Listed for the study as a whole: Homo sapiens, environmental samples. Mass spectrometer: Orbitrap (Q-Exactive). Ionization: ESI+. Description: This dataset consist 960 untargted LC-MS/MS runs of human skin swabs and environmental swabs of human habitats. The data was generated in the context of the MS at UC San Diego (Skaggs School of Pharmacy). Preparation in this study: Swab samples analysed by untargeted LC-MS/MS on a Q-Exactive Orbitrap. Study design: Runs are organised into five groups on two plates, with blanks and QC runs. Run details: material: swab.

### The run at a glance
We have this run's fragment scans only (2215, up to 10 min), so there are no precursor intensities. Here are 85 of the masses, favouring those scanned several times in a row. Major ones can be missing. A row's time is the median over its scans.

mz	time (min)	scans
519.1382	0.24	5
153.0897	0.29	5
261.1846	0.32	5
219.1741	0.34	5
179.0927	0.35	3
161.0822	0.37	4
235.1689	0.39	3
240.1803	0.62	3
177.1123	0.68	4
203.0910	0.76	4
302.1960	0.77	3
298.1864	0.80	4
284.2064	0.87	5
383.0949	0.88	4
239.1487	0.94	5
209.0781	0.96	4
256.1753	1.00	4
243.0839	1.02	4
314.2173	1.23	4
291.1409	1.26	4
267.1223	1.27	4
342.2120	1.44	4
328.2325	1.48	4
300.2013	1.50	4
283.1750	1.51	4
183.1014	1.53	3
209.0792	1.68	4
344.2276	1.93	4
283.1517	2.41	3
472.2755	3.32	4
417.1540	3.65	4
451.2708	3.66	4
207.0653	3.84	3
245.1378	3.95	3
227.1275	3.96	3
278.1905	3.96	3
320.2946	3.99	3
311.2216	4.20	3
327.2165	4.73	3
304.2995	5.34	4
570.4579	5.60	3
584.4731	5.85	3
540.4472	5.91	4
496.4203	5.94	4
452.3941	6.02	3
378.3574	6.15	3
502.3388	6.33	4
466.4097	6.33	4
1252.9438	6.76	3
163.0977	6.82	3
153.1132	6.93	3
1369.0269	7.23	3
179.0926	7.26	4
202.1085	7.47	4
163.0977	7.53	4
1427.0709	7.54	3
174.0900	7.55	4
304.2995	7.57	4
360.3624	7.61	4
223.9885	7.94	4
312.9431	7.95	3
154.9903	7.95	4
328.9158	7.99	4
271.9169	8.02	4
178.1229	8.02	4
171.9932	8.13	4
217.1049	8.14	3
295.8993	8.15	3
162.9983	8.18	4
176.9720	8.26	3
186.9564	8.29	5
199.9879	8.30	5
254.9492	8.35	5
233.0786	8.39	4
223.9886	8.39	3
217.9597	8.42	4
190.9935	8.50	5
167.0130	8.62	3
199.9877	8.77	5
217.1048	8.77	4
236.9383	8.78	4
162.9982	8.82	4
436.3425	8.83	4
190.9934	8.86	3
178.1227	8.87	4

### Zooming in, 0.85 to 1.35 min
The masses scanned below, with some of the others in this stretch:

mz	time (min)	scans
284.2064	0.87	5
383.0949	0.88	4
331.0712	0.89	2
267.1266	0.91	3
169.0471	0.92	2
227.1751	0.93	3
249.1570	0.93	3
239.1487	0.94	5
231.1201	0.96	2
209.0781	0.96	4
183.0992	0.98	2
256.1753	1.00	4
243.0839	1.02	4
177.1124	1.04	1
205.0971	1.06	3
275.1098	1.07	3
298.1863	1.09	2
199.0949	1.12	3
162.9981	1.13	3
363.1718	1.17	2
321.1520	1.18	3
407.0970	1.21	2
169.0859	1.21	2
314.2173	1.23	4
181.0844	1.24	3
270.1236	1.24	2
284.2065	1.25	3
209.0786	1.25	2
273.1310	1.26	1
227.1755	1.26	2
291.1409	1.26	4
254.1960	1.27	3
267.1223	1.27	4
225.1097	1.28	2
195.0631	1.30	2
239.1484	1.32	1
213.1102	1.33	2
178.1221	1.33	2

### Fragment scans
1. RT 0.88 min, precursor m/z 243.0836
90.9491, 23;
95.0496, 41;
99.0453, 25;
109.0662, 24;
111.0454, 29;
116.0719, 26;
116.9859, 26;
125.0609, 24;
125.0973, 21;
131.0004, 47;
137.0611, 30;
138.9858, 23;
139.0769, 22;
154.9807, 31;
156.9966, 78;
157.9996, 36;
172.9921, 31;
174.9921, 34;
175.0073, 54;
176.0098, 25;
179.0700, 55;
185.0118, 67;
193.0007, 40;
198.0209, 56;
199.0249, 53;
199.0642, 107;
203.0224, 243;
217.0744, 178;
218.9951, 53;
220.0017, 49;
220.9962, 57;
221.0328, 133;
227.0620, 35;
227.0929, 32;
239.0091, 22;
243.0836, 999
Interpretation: The ion is C9H16NaO6+. Another ion of the same compound would help confirm this.

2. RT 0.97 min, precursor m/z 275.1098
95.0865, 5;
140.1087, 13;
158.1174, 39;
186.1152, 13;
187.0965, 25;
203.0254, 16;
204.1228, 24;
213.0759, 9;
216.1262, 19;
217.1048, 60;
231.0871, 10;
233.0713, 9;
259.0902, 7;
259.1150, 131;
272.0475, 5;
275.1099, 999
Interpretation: Ion C10H20NaO7+, likely [M+Na]+ of C10H20O7; structure open.

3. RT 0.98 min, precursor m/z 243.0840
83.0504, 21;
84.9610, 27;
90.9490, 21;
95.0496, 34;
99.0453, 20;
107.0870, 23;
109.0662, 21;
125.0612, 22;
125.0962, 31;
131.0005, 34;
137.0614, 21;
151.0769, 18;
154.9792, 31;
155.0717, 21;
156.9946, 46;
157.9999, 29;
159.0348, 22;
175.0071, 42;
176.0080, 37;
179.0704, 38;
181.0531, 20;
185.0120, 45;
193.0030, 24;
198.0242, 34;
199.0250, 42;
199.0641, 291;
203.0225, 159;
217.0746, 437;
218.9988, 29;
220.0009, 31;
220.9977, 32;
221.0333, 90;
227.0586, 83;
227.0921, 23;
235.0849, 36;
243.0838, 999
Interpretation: The ion is C9H16NaO6+. Another ion of the same compound would help confirm this.

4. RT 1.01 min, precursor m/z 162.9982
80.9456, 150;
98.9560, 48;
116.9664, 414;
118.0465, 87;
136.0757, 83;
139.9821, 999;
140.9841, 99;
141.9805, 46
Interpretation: Likely inorganic or metal-containing ion. Estimated probability 0.80.

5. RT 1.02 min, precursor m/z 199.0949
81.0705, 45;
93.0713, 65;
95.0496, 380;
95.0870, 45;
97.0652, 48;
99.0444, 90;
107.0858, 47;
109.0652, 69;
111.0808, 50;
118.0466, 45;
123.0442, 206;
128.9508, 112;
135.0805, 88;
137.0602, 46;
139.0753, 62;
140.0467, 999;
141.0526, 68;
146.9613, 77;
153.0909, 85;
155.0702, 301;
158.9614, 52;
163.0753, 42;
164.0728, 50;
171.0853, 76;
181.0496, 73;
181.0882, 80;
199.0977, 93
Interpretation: Low-mass fragments fit 135.0805 C9H11O+, 123.0442 C7H7O2+, 109.0652 C7H9O+, 99.0444 C5H7O2+.

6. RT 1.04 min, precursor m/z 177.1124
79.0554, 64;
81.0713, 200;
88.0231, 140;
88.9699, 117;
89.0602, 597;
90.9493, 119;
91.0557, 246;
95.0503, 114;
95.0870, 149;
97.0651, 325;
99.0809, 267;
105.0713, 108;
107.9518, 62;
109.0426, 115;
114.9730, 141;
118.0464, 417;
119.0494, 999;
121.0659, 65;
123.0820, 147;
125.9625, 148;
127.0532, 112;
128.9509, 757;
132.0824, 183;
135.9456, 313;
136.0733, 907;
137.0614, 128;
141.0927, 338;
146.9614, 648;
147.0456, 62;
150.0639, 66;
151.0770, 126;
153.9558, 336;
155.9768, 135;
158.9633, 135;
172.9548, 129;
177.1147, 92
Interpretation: Tentative composition C8H17O4+. Much of the strong signal is not assigned to this ion.

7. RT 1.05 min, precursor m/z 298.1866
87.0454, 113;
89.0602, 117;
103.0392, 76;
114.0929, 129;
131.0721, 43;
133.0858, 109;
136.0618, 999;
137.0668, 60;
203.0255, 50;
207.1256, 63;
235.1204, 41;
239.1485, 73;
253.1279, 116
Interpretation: Tentative composition C12H28NO7+. This scan alone may not settle the call.

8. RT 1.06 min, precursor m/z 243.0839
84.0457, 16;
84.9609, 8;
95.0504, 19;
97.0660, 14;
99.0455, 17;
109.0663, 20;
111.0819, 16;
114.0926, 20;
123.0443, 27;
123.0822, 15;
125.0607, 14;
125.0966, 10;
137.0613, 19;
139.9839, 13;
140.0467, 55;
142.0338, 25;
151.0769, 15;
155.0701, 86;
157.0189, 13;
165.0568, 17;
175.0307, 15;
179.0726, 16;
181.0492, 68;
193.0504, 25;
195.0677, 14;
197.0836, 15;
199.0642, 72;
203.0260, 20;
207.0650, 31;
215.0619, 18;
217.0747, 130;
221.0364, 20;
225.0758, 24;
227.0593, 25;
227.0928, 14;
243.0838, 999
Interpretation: The ion is C9H16NaO6+. Another ion of the same compound would help confirm this.

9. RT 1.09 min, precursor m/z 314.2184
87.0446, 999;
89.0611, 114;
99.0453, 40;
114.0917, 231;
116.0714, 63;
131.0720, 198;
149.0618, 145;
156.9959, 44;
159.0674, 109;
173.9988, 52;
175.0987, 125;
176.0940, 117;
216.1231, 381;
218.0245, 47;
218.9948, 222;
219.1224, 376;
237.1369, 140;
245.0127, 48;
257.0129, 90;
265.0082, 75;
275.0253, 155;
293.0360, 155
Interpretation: Tentative composition C13H32NO7+. This scan alone may not settle the call. Estimated probability 0.52.
Fragment ions: m/z 87.0446 C4H7O2+; m/z 216.1231 C10H18NO4+; m/z 219.1224 C10H19O5+

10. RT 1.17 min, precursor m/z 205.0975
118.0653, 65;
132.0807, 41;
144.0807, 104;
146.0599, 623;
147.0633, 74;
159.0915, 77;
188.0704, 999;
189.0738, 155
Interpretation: Tryptophan, C11H12N2O2, [M+H]+, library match (level 2). SMILES c1ccc2[nH]cc(CC(N)C(=O)O)c2c1 Alternative with the same formula: O=C(O)CNCc1c[nH]c2ccccc12.
Fragment ions: m/z 118.0653 C8H8N+ loss of C3H5NO2; m/z 132.0807 C9H10N+ loss of C2H3NO2; m/z 144.0807 C10H10N+ loss of CH3NO2; m/z 146.0599 C9H8NO+ loss of C2H5NO; m/z 159.0915 C10H11N2+ loss of CH2O2; m/z 188.0704 C11H10NO2+ loss of NH3

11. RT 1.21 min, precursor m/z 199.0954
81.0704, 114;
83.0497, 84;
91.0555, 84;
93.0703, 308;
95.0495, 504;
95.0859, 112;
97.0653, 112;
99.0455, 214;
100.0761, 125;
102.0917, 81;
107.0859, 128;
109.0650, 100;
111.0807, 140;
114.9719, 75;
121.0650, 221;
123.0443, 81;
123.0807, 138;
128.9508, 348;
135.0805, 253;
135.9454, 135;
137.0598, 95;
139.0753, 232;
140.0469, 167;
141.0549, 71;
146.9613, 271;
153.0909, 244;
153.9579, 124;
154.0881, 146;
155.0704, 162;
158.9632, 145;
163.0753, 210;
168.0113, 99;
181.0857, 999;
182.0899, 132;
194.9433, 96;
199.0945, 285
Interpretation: Ion C10H15O4+, likely [M+H]+ of C10H14O4; structure open. Estimated probability 0.93.
Fragment ions: m/z 81.0704 C6H9+; m/z 83.0497 C5H7O+; m/z 93.0703 C7H9+; m/z 95.0495 C6H7O+; m/z 95.0859 C7H11+; m/z 97.0653 C6H9O+; m/z 107.0859 C8H11+ loss of C2H4O4; m/z 109.0650 C7H9O+ loss of C3H6O3; m/z 111.0807 C7H11O+ loss of C3H4O3; m/z 121.0650 C8H9O+ loss of C2H6O3; m/z 123.0443 C7H7O2+ loss of C3H8O2; m/z 123.0807 C8H11O+ loss of C2H4O3; m/z 135.0805 C9H11O+ loss of CH2O2 + H2O; m/z 137.0598 C8H9O2+ loss of C2H6O2; m/z 139.0753 C8H11O2+ loss of C2H4O2; m/z 140.0469 C7H8O3+•; m/z 141.0549 C7H9O3+ loss of C3H6O; m/z 153.0909 C9H13O2+ loss of CH2O2; m/z 155.0704 C8H11O3+ loss of C2H4O; m/z 163.0753 C10H11O2+ loss of 2 H2O; m/z 181.0857 C10H13O3+ loss of H2O; m/z 199.0945 C10H15O4+ precursor

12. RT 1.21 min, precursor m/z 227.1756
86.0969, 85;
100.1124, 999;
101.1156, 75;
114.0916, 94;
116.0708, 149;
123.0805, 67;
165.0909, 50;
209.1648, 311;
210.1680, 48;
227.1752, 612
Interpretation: The ion is C12H23N2O2+. Estimated probability 0.98.
Fragment ions: m/z 86.0969 C5H12N+; m/z 100.1124 C6H14N+; m/z 114.0916 C6H12NO+; m/z 116.0708 C5H10NO2+; m/z 123.0805 C8H11O+; m/z 209.1648 C12H21N2O+ loss of H2O; m/z 227.1752 C12H23N2O2+ precursor

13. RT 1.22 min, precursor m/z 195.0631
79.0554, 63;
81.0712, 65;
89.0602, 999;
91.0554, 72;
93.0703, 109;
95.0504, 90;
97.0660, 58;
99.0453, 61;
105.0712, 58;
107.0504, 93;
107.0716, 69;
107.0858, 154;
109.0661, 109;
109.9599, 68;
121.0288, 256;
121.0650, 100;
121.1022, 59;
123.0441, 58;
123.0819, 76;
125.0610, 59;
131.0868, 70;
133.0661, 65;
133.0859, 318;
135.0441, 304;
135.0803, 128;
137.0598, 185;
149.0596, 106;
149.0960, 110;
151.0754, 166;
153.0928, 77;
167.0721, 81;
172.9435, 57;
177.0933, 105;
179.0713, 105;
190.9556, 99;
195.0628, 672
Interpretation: The ion is C8H12NaO4+. Another ion of the same compound would help confirm this. Estimated probability 0.93.
Fragment ions: m/z 89.0602 C4H9O2+; m/z 93.0703 C7H9+; m/z 121.0288 C7H5O2+; m/z 121.0650 C8H9O+; m/z 123.0441 C7H7O2+; m/z 135.0441 C8H7O2+; m/z 137.0598 C8H9O2+; m/z 195.0628 C8H12NaO4+ precursor

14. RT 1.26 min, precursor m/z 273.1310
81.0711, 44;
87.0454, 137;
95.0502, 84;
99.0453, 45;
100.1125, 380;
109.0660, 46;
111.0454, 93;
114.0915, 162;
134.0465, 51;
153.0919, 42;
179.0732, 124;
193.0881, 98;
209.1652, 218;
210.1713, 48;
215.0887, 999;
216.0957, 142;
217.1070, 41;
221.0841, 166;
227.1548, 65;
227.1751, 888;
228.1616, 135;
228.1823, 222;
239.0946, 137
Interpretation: Low-mass fragments fit 114.0915 C6H12NO+, 100.1125 C6H14N+.

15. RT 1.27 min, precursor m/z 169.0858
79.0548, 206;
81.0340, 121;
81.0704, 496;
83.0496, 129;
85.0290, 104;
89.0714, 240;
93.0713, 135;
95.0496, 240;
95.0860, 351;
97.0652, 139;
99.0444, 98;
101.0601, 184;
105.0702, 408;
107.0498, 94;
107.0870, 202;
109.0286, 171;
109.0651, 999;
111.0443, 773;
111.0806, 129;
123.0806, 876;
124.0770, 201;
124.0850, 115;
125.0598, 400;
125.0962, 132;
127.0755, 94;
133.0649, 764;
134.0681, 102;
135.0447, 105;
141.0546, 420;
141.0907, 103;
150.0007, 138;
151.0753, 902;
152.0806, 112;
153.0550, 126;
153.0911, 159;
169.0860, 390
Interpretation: The ion is C9H13O3+. Estimated probability 1.00.
Fragment ions: m/z 79.0548 C6H7+ loss of C3H6O3; m/z 81.0340 C5H5O+ loss of C4H8O2; m/z 81.0704 C6H9+ loss of C3H4O3; m/z 83.0496 C5H7O+ loss of C4H6O2; m/z 85.0290 C4H5O2+ loss of C5H8O; m/z 95.0496 C6H7O+ loss of C3H6O2; m/z 95.0860 C7H11+ loss of C2H2O3; m/z 97.0652 C6H9O+ loss of C3H4O2; m/z 99.0444 C5H7O2+ loss of C4H6O; m/z 101.0601 C5H9O2+ loss of C4H4O; m/z 105.0702 C8H9+ loss of CH2O2 + H2O; m/z 107.0498 C7H7O+ loss of C2H6O2; m/z 109.0286 C6H5O2+ loss of C3H8O; m/z 109.0651 C7H9O+ loss of C2H4O2; m/z 111.0443 C6H7O2+ loss of C3H6O; m/z 111.0806 C7H11O+ loss of C2H2O2; m/z 123.0806 C8H11O+ loss of CH2O2; m/z 125.0598 C7H9O2+ loss of C2H4O; m/z 125.0962 C8H13O+ loss of CO2; m/z 127.0755 C7H11O2+ loss of C2H2O; m/z 133.0649 C9H9O+ loss of 2 H2O; m/z 135.0447 C8H7O2+; m/z 141.0546 C7H9O3+ loss of C2H4; m/z 141.0907 C8H13O2+ loss of CO; m/z 151.0753 C9H11O2+ loss of H2O; m/z 153.0550 C8H9O3+ loss of CH4; m/z 169.0860 C9H13O3+ precursor

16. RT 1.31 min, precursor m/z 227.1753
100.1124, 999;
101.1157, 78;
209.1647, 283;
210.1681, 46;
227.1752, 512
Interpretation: The ion is C12H23N2O2+. Estimated probability 1.00.
Fragment ions: m/z 100.1124 C6H14N+; m/z 209.1647 C12H21N2O+ loss of H2O; m/z 227.1752 C12H23N2O2+ precursor

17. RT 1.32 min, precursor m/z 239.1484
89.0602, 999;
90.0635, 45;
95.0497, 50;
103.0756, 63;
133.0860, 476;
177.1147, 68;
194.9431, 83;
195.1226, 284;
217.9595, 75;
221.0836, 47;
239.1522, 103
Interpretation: The ion is C10H23O6+. Possibly formed in the source. Estimated probability 1.00.
Fragment ions: m/z 89.0602 C4H9O2+; m/z 95.0497 C6H7O+; m/z 103.0756 C5H11O2+; m/z 195.1226 C8H19O5+ loss of C2H4O

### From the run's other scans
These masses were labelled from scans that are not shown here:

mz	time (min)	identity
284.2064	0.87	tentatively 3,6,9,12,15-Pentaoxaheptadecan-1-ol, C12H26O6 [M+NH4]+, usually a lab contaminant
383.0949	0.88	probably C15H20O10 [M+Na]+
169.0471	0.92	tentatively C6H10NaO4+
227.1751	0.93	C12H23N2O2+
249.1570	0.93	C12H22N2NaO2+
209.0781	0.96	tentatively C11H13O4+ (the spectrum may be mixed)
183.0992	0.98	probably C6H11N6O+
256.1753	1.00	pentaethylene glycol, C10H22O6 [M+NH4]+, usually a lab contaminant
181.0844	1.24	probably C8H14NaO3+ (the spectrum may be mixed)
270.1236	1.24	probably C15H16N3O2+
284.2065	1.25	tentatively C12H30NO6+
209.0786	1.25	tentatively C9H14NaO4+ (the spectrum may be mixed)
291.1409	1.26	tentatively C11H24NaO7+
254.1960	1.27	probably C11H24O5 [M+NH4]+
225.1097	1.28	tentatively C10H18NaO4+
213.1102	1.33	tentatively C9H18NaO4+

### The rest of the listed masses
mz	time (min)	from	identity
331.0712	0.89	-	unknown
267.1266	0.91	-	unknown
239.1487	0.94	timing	probably [M+H]+ of the molecule that gives 256.1753 (pentaethylene glycol), usually a lab contaminant
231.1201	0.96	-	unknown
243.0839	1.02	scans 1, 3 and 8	probably C9H16NaO6+
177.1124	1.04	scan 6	tentatively C8H17O4+ (the spectrum may be mixed)
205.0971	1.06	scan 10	putatively Tryptophan or an isomer, C11H12N2O2 [M+H]+
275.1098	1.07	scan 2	probably C10H20O7 [M+Na]+
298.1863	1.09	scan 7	tentatively C12H28NO7+
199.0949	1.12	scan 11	probably C10H14O4 [M+H]+
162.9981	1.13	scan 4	probably an inorganic or metal-containing ion
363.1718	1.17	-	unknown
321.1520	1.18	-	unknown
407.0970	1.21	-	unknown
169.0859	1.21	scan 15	C9H13O3+
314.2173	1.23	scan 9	tentatively C13H32NO7+
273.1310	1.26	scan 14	unknown
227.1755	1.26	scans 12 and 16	C12H23N2O2+
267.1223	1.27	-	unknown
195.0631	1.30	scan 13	probably C8H12NaO4+
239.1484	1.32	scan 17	C10H23O6+
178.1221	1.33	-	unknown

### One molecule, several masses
- At 1.00 min, 2 masses probably come from one molecule, pentaethylene glycol (C10H22O6), usually a lab contaminant: 256.1753 [M+NH4]+ and 239.1487 [M+H]+.